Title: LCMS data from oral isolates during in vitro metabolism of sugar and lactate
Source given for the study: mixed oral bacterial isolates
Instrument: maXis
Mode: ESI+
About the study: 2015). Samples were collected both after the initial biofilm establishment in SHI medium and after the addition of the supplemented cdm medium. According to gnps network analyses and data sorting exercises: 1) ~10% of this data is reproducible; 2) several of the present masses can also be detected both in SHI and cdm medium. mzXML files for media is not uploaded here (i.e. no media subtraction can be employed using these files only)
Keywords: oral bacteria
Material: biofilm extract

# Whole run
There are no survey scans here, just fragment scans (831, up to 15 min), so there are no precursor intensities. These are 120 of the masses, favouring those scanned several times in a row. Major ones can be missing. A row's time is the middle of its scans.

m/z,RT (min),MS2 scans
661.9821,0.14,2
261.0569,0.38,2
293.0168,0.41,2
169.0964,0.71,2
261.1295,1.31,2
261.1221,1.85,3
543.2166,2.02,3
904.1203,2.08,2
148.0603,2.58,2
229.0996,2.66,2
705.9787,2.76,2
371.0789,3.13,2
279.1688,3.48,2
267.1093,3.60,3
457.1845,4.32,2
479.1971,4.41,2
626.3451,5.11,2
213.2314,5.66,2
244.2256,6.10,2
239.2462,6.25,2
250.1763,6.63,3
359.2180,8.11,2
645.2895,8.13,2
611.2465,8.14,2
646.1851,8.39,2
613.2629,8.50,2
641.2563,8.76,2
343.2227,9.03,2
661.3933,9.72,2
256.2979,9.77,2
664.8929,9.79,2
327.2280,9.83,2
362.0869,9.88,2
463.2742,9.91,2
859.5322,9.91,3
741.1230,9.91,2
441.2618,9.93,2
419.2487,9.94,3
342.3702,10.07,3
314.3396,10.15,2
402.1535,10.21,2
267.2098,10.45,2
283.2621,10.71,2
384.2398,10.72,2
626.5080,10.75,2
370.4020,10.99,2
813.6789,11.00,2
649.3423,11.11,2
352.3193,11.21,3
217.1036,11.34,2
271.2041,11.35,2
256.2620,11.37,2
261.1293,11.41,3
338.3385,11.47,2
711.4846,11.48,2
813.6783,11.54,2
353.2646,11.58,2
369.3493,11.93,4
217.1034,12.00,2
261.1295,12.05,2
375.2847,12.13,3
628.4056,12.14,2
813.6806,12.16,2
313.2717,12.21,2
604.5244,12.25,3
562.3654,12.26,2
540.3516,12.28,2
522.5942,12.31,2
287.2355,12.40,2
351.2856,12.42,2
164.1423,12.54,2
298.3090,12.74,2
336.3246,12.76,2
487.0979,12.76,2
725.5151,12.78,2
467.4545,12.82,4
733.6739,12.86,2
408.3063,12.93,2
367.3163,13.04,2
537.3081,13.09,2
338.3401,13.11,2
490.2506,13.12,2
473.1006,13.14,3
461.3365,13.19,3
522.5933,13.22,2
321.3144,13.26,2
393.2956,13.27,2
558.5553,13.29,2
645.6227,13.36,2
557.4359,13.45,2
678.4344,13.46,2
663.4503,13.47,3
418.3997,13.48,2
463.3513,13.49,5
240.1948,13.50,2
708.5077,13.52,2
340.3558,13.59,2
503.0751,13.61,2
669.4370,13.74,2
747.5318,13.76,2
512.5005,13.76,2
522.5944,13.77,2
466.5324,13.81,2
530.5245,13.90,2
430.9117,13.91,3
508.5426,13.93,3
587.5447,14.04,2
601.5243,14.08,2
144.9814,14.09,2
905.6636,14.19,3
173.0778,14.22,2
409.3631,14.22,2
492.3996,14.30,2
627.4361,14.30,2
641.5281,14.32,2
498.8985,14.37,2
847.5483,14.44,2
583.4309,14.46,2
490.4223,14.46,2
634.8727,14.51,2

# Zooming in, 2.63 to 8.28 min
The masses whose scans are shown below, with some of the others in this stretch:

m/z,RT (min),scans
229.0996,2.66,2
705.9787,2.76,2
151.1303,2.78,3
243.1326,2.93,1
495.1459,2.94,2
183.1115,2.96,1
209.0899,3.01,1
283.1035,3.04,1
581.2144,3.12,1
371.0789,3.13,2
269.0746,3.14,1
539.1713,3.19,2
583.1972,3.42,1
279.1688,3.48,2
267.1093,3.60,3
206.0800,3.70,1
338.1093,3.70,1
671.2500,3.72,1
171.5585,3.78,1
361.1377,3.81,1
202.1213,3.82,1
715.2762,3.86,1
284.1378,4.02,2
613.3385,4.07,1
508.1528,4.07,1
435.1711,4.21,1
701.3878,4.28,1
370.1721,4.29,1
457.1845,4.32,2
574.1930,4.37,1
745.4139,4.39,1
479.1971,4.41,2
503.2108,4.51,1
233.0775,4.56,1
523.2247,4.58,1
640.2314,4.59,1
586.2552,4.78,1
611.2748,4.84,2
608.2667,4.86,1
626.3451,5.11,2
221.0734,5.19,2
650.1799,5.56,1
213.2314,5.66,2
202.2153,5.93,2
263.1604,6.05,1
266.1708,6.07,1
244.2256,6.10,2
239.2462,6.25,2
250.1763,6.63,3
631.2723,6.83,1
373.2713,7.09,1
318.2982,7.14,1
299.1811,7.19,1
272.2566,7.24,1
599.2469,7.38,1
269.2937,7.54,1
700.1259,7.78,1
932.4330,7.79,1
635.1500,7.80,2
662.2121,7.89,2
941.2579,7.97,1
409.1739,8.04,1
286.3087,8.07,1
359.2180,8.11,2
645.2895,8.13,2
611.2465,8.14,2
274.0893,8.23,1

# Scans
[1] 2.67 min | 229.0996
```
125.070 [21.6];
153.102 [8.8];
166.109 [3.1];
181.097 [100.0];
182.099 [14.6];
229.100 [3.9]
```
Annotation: Tentatively cyclo(methionylpropyl), CSCCC1NC(=O)C2CCCN2C1=O or a related isomer (C10H16N2O2S, [M+H]+). Confidence 0.57.
Fragment ions:
- m/z 125.070 C6H9N2O+ loss of C4H8OS
- m/z 153.102 C8H13N2O+ loss of C2H4OS
- m/z 181.097 C9H13N2O2+ loss of CH4S
- m/z 229.100 C10H17N2O2S+ (precursor)

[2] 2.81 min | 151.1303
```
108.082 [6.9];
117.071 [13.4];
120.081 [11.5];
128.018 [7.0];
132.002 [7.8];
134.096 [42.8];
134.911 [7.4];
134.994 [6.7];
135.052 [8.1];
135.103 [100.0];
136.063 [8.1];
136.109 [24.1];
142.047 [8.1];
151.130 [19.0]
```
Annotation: No confident match or formula.

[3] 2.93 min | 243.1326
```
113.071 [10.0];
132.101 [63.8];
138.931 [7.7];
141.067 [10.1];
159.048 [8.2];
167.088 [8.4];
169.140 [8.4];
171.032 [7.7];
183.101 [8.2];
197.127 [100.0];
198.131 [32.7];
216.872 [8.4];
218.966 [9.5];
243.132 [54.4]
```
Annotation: C11H19N2O4+; most likely C11H18N2O4 as [M+H]+. No structure assigned. A better scan would help confirm this. Confidence 0.88.
Possible structures for C11H18N2O4 [M+H]+ (probability):
- Pyroglutamylleucine, CC(C)CC(NC(=O)C1CCC(=O)N1)C(=O)O (34%)
- PyroglutamylIsoleucine, CCC(C)C(NC(=O)C1CCC(=O)N1)C(=O)O (5%)
- 2-[(5-oxopyrrolidine-2-carbonyl)amino]hexanoic acid, CCCCC(NC(=O)C1CCC(=O)N1)C(=O)O (3%)
- not listed (58%)
Fragment ions:
- m/z 113.071 C5H9N2O+ loss of C6H10O3
- m/z 132.101 C6H14NO2+ loss of C5H5NO2
- m/z 141.067 C6H9N2O2+ loss of C5H10O2
- m/z 183.101 C10H15O3+ loss of CH4N2O
- m/z 197.127 C10H17N2O2+ loss of CH2O2
- m/z 243.132 C11H19N2O4+ (precursor)

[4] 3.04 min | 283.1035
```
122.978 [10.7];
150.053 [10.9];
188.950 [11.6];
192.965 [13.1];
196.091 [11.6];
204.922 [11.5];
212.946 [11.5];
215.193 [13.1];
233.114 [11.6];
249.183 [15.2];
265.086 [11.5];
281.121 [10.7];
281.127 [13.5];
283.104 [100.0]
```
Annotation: Best ion formula, uncertain: C14H16N2NaO3+. This ion alone may not settle the call. Much of the strong signal is not assigned to this ion.

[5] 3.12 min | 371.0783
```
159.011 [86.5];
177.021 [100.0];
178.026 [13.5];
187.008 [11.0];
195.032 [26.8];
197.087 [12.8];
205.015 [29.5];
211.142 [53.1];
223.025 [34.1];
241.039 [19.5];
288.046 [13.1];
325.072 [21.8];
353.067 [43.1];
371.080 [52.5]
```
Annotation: Neutral losses: H2O to 353.067, CH2O2 to 325.072.

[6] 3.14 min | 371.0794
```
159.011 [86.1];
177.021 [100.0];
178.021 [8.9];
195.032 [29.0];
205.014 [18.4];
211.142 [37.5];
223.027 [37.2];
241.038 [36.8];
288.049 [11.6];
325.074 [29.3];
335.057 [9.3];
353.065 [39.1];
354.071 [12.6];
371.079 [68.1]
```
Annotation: Neutral losses: H2O to 353.065, CH2O2 to 325.074. Tentative formulas, best first: C15H16N4NaO4S+ 0.08.

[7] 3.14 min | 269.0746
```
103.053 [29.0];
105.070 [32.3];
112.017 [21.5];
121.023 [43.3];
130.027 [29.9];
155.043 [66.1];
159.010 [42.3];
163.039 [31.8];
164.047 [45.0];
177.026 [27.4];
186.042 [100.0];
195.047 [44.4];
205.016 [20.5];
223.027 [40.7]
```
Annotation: Probably not a sample metabolite as such: calcium adduct ion, CaC11H19NO2S+. Confidence 0.57.

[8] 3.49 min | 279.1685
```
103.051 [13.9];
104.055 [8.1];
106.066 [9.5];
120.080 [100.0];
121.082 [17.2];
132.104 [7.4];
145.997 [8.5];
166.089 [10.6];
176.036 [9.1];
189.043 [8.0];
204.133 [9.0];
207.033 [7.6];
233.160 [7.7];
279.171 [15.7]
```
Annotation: C15H23N2O3+; most likely C15H22N2O3 as [M+H]+. No structure assigned. A better scan would help confirm this. Confidence 0.79.
Fragment ions:
- m/z 103.051 C3H7N2O2+ loss of C12H16O
- m/z 106.066 C7H8N+ loss of C8H15NO3
- m/z 120.080 C8H10N+ loss of C7H13NO3
- m/z 132.104 C6H14NO2+ loss of C9H9NO
- m/z 279.171 C15H23N2O3+ (precursor)

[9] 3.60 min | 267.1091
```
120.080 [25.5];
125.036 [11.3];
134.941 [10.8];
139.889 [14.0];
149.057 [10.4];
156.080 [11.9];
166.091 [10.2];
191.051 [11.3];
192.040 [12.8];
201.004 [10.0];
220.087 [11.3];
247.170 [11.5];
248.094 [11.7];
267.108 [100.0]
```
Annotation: Best ion formula, uncertain: C14H16N2NaO2+. This ion alone may not settle the call.

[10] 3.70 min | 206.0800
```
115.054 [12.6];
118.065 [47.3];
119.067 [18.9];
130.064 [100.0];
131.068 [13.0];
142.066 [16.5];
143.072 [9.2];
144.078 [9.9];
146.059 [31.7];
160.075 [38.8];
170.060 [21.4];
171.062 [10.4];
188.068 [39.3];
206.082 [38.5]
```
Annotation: [M+H]+ of C11H11NO3. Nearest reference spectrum Indolelactic acid, c12ccccc1[nH]cc2CC(O)C(=O)O; the fit is partial, so an isomer is as likely.
Fragment ions:
- m/z 115.054 C9H7+ loss of C2H5NO3
- m/z 118.065 C8H8N+ loss of C3H4O3
- m/z 130.064 C9H8N+ loss of C2H4O3
- m/z 142.066 C10H8N+ loss of CH2O2 + H2O
- m/z 146.059 C9H8NO+ loss of C2H4O2
- m/z 160.075 C10H10NO+ loss of CH2O2
- m/z 170.060 C11H8NO+ loss of 2 H2O
- m/z 188.068 C11H10NO2+ loss of H2O
- m/z 206.082 C11H12NO3+ (precursor)

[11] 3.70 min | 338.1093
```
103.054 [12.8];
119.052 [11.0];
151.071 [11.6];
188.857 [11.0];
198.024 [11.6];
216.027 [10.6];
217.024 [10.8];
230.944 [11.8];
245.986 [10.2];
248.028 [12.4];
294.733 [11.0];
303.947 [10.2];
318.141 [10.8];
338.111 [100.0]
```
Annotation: Best ion formula, uncertain: C16H17N3NaO4+. This ion alone may not settle the call.

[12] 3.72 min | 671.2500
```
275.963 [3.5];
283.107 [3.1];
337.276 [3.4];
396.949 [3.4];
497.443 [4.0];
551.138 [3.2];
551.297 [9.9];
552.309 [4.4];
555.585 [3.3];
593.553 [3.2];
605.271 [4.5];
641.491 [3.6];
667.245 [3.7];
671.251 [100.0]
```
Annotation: No annotation.

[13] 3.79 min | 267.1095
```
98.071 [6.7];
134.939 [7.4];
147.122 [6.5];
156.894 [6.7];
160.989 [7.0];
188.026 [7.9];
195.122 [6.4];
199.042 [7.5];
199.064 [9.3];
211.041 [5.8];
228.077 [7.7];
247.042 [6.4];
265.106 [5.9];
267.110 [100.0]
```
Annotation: Composition C14H16N2NaO2+; not identified further. This ion alone may not settle the call.

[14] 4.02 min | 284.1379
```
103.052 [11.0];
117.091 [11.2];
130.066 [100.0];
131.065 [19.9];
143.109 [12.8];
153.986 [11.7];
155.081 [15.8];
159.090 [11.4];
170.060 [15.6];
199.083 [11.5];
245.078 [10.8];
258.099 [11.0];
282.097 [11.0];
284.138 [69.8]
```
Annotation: Tentatively cyclo(L-Trp-L-Pro), O=C1NC(Cc2c[nH]c3ccccc23)C(=O)N2CCCC12 or a related isomer (C16H17N3O2, [M+H]+). A better scan would help confirm this. Confidence 0.52.
Fragment ions:
- m/z 103.052 C8H7+ loss of C8H11N3O2
- m/z 117.091 C6H13O2+ loss of C10H5N3
- m/z 130.066 C9H8N+ loss of C7H10N2O2
- m/z 155.081 C7H11N2O2+ loss of C9H7N
- m/z 159.090 C10H11N2+ loss of C6H7NO2
- m/z 170.060 C11H8NO+ loss of C5H10N2O
- m/z 284.138 C16H18N3O2+ (precursor)

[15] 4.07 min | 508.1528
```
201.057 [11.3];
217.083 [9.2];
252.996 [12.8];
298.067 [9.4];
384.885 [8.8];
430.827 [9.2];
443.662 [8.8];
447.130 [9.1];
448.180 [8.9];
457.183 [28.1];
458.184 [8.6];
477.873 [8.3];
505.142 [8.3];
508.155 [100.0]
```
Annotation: Tentative formulas, best first: C24H25F3N3O4S+ 0.39.

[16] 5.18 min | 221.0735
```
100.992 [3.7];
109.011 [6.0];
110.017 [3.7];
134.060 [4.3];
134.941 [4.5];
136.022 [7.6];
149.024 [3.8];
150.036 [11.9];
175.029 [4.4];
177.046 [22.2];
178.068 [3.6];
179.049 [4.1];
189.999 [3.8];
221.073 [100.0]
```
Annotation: [M+H]+ of C11H12N2OS; best candidate, uncertain: 2-(4-Morpholinyl)benzothiazole, c1ccc2sc(N3CCOCC3)nc2c1. Confidence 0.57. Class: Benzothiazoles.
Possible structures for C11H12N2OS [M+H]+ (probability):
- 2-(4-Morpholinyl)benzothiazole, c1ccc2sc(N3CCOCC3)nc2c1 (57%)
- not listed (43%)
Fragment ions:
- m/z 109.011 C6H5S+ loss of C5H8N2O
- m/z 134.060 C8H8NO+ loss of C3H5NS
- m/z 136.022 C7H6NS+ loss of C4H7NO
- m/z 150.036 C8H8NS+ loss of C3H5NO
- m/z 177.046 C9H9N2S+ loss of C2H4O
- m/z 178.068 C10H12NS+ loss of HNCO
- m/z 221.073 C11H13N2OS+ (precursor)

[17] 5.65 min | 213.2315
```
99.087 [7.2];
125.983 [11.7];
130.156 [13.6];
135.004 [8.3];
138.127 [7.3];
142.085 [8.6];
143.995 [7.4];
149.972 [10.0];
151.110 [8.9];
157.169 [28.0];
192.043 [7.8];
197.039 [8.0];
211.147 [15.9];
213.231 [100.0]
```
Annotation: Neutral losses: C4H8 to 157.169. Low-mass fragments fit 157.169 C9H21N2+.

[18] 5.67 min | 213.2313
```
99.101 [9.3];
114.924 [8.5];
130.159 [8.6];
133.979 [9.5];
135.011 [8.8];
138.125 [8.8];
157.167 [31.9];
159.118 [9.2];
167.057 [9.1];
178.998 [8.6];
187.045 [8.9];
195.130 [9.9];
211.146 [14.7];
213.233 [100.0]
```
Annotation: Neutral losses: C4H8 to 157.167. Low-mass fragments fit 130.159 C8H20N+.

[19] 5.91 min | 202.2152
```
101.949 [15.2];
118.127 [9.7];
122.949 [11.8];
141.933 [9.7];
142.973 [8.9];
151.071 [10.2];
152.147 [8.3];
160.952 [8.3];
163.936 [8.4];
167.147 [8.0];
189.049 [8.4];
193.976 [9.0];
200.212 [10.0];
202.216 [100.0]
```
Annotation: Best ion formula, uncertain: C12H28NO+. A better scan would help confirm this.

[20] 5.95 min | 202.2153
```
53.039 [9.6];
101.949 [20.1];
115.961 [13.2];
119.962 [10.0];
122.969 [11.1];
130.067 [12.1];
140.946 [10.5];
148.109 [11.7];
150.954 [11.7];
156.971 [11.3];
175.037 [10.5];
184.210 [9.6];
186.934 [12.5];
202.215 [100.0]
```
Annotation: Best ion formula, uncertain: C12H28NO+. A better scan would help confirm this. Much of the strong signal is not assigned to this ion.

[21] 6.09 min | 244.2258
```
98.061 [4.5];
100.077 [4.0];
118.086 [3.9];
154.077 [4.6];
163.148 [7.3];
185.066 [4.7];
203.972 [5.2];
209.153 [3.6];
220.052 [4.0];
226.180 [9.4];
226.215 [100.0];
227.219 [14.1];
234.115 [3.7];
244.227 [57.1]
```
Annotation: Composition C14H30NO2+; not identified further. A better scan would help confirm this. Confidence 0.90.
Fragment ions:
- m/z 98.061 C5H8NO+
- m/z 163.148 C12H19+
- m/z 226.215 C14H28NO+ loss of H2O
- m/z 244.227 C14H30NO2+ (precursor)

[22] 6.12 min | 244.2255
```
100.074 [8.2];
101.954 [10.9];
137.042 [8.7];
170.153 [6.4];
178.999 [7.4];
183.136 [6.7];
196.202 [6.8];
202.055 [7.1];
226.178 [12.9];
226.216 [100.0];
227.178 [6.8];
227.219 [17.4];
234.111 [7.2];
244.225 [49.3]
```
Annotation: C14H30NO2+; most likely C14H29NO2 as [M+H]+. No structure assigned. A better scan would help confirm this. Confidence 0.83.
Fragment ions:
- m/z 100.074 C5H10NO+ loss of C9H20O
- m/z 170.153 C10H20NO+ loss of C4H10O
- m/z 226.216 C14H28NO+ loss of H2O
- m/z 244.225 C14H30NO2+ (precursor)

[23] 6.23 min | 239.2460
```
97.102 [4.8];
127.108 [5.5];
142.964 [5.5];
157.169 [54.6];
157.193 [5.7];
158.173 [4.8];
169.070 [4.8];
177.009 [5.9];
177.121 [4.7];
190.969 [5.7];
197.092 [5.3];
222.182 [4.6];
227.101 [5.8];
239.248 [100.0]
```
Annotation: C15H31N2+; most likely C15H30N2 as [M+H]+. No structure assigned. A better scan would help confirm this. Confidence 0.79.
Possible structures for C15H30N2 [M+H]+ (probability):
- CCCCN(C=NC1CCCCC1)CCCC (in silico) (16%)
- not listed (84%)
Fragment ions:
- m/z 97.102 C7H13+ loss of C8H18N2
- m/z 157.169 C9H21N2+ loss of C6H10
- m/z 157.193 C11H25+ loss of C4H6N2
- m/z 239.248 C15H31N2+ (precursor)

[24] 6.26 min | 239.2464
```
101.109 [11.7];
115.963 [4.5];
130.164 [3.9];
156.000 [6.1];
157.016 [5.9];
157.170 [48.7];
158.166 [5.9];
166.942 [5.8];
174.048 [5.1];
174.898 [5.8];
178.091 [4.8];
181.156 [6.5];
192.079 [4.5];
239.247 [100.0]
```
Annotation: C15H31N2+; most likely C15H30N2 as [M+H]+. No structure assigned. A better scan would help confirm this. Confidence 0.80.
Possible structures for C15H30N2 [M+H]+ (probability):
- CCCCN(C=NC1CCCCC1)CCCC (in silico) (16%)
- not listed (84%)
Fragment ions:
- m/z 101.109 C5H13N2+ loss of C10H18
- m/z 157.170 C9H21N2+ loss of C6H10
- m/z 239.247 C15H31N2+ (precursor)

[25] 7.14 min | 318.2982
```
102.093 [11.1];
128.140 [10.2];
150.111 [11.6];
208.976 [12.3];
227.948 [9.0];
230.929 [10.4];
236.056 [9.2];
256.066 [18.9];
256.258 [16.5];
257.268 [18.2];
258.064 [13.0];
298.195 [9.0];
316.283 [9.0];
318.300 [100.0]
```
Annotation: Best ion formula, uncertain: C18H40NO3+. A better scan would help confirm this.

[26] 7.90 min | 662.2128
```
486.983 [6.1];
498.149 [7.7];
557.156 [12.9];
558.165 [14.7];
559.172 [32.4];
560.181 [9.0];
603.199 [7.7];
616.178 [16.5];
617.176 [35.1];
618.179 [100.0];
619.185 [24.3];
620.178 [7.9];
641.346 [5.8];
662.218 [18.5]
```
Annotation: Tentative formulas, best first: C31H36NO15+ 0.19.

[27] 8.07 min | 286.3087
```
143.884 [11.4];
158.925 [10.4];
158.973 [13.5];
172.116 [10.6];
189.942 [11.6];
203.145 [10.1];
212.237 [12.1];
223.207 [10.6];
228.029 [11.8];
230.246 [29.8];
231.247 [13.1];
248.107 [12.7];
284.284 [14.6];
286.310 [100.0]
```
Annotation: Best ion formula, uncertain: C18H40NO+. A better scan would help confirm this.

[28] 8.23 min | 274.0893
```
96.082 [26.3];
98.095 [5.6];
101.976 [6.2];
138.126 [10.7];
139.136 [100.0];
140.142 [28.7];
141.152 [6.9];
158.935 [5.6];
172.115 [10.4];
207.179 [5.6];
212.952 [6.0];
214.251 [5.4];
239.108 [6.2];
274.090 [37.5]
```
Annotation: Low-mass fragments fit 98.095 C6H12N+, 96.082 C6H10N+.

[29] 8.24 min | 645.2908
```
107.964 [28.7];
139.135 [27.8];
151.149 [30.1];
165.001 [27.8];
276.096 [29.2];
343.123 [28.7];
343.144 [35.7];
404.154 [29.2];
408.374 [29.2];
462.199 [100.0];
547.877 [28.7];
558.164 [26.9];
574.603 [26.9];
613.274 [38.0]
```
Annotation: Low-mass fragments fit 151.149 C11H19+.

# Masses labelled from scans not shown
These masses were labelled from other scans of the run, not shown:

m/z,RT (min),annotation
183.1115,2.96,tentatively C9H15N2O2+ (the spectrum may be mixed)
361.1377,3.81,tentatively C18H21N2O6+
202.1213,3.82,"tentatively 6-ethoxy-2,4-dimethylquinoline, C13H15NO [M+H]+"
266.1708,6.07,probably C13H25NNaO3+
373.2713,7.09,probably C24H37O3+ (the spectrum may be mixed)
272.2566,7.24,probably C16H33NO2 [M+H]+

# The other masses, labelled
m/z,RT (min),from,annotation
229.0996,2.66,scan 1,"tentatively cyclo(methionylpropyl) or an isomer, C10H16N2O2S [M+H]+"
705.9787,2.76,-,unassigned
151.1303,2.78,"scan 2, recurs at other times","unassigned (perhaps background, or a peak's tail)"
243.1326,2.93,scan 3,probably C11H18N2O4 [M+H]+
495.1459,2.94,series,"likely an ethoxylated polymer, in a series with steps of C2H4O"
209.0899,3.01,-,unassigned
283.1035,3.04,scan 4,tentatively C14H16N2NaO3+ (the spectrum may be mixed)
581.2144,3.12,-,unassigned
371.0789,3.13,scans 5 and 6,unassigned
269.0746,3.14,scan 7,probably a calcium adduct ion
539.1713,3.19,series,"likely an ethoxylated polymer, in a series with steps of C2H4O"
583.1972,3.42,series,"likely an ethoxylated polymer, in a series with steps of C2H4O"
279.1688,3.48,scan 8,probably C15H22N2O3 [M+H]+
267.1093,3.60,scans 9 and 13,tentatively C14H16N2NaO2+
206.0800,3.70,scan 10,"tentatively Indolelactic acid or an isomer, C11H11NO3 [M+H]+"
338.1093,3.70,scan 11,tentatively C16H17N3NaO4+
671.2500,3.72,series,"likely an ethoxylated polymer, in a series with steps of C2H4O"
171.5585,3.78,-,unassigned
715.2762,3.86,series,"likely an ethoxylated polymer, in a series with steps of C2H4O"
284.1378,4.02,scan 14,"tentatively cyclo(L-Trp-L-Pro) or an isomer, C16H17N3O2 [M+H]+"
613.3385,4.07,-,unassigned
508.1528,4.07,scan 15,unassigned
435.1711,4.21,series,"likely an ethoxylated polymer, in a series with steps of C2H4O"
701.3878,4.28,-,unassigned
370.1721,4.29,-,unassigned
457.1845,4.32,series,"likely an ethoxylated polymer, in a series with steps of C2H4O"
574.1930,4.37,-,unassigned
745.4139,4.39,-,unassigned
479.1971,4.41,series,"likely an ethoxylated polymer, in a series with steps of C2H4O"
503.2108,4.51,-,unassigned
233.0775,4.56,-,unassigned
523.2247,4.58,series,"likely an ethoxylated polymer, in a series with steps of C2H4O"
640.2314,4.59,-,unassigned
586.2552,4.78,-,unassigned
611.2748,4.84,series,"likely an ethoxylated polymer, in a series with steps of C2H4O"
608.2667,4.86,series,"likely an ethoxylated polymer, in a series with steps of C2H4O"
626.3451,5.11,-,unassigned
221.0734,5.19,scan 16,"tentatively 2-(4-Morpholinyl)benzothiazole, C11H12N2OS [M+H]+, usually a lab contaminant"
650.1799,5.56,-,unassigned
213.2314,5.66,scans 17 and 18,unassigned
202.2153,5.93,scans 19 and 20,tentatively C12H28NO+
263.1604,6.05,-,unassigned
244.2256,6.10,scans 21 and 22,probably C14H29NO2 [M+H]+
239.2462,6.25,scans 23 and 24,probably C15H30N2 [M+H]+
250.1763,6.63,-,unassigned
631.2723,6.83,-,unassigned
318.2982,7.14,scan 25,tentatively C18H40NO3+
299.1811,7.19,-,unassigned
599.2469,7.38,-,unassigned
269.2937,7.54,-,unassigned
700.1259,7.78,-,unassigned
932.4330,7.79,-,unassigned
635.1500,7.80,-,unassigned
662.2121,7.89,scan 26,unassigned
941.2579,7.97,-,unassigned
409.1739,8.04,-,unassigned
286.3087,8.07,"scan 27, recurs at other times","tentatively C18H40NO+ (perhaps background, or a peak's tail)"
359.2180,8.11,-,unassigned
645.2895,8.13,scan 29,unassigned
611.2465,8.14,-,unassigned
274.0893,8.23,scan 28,unassigned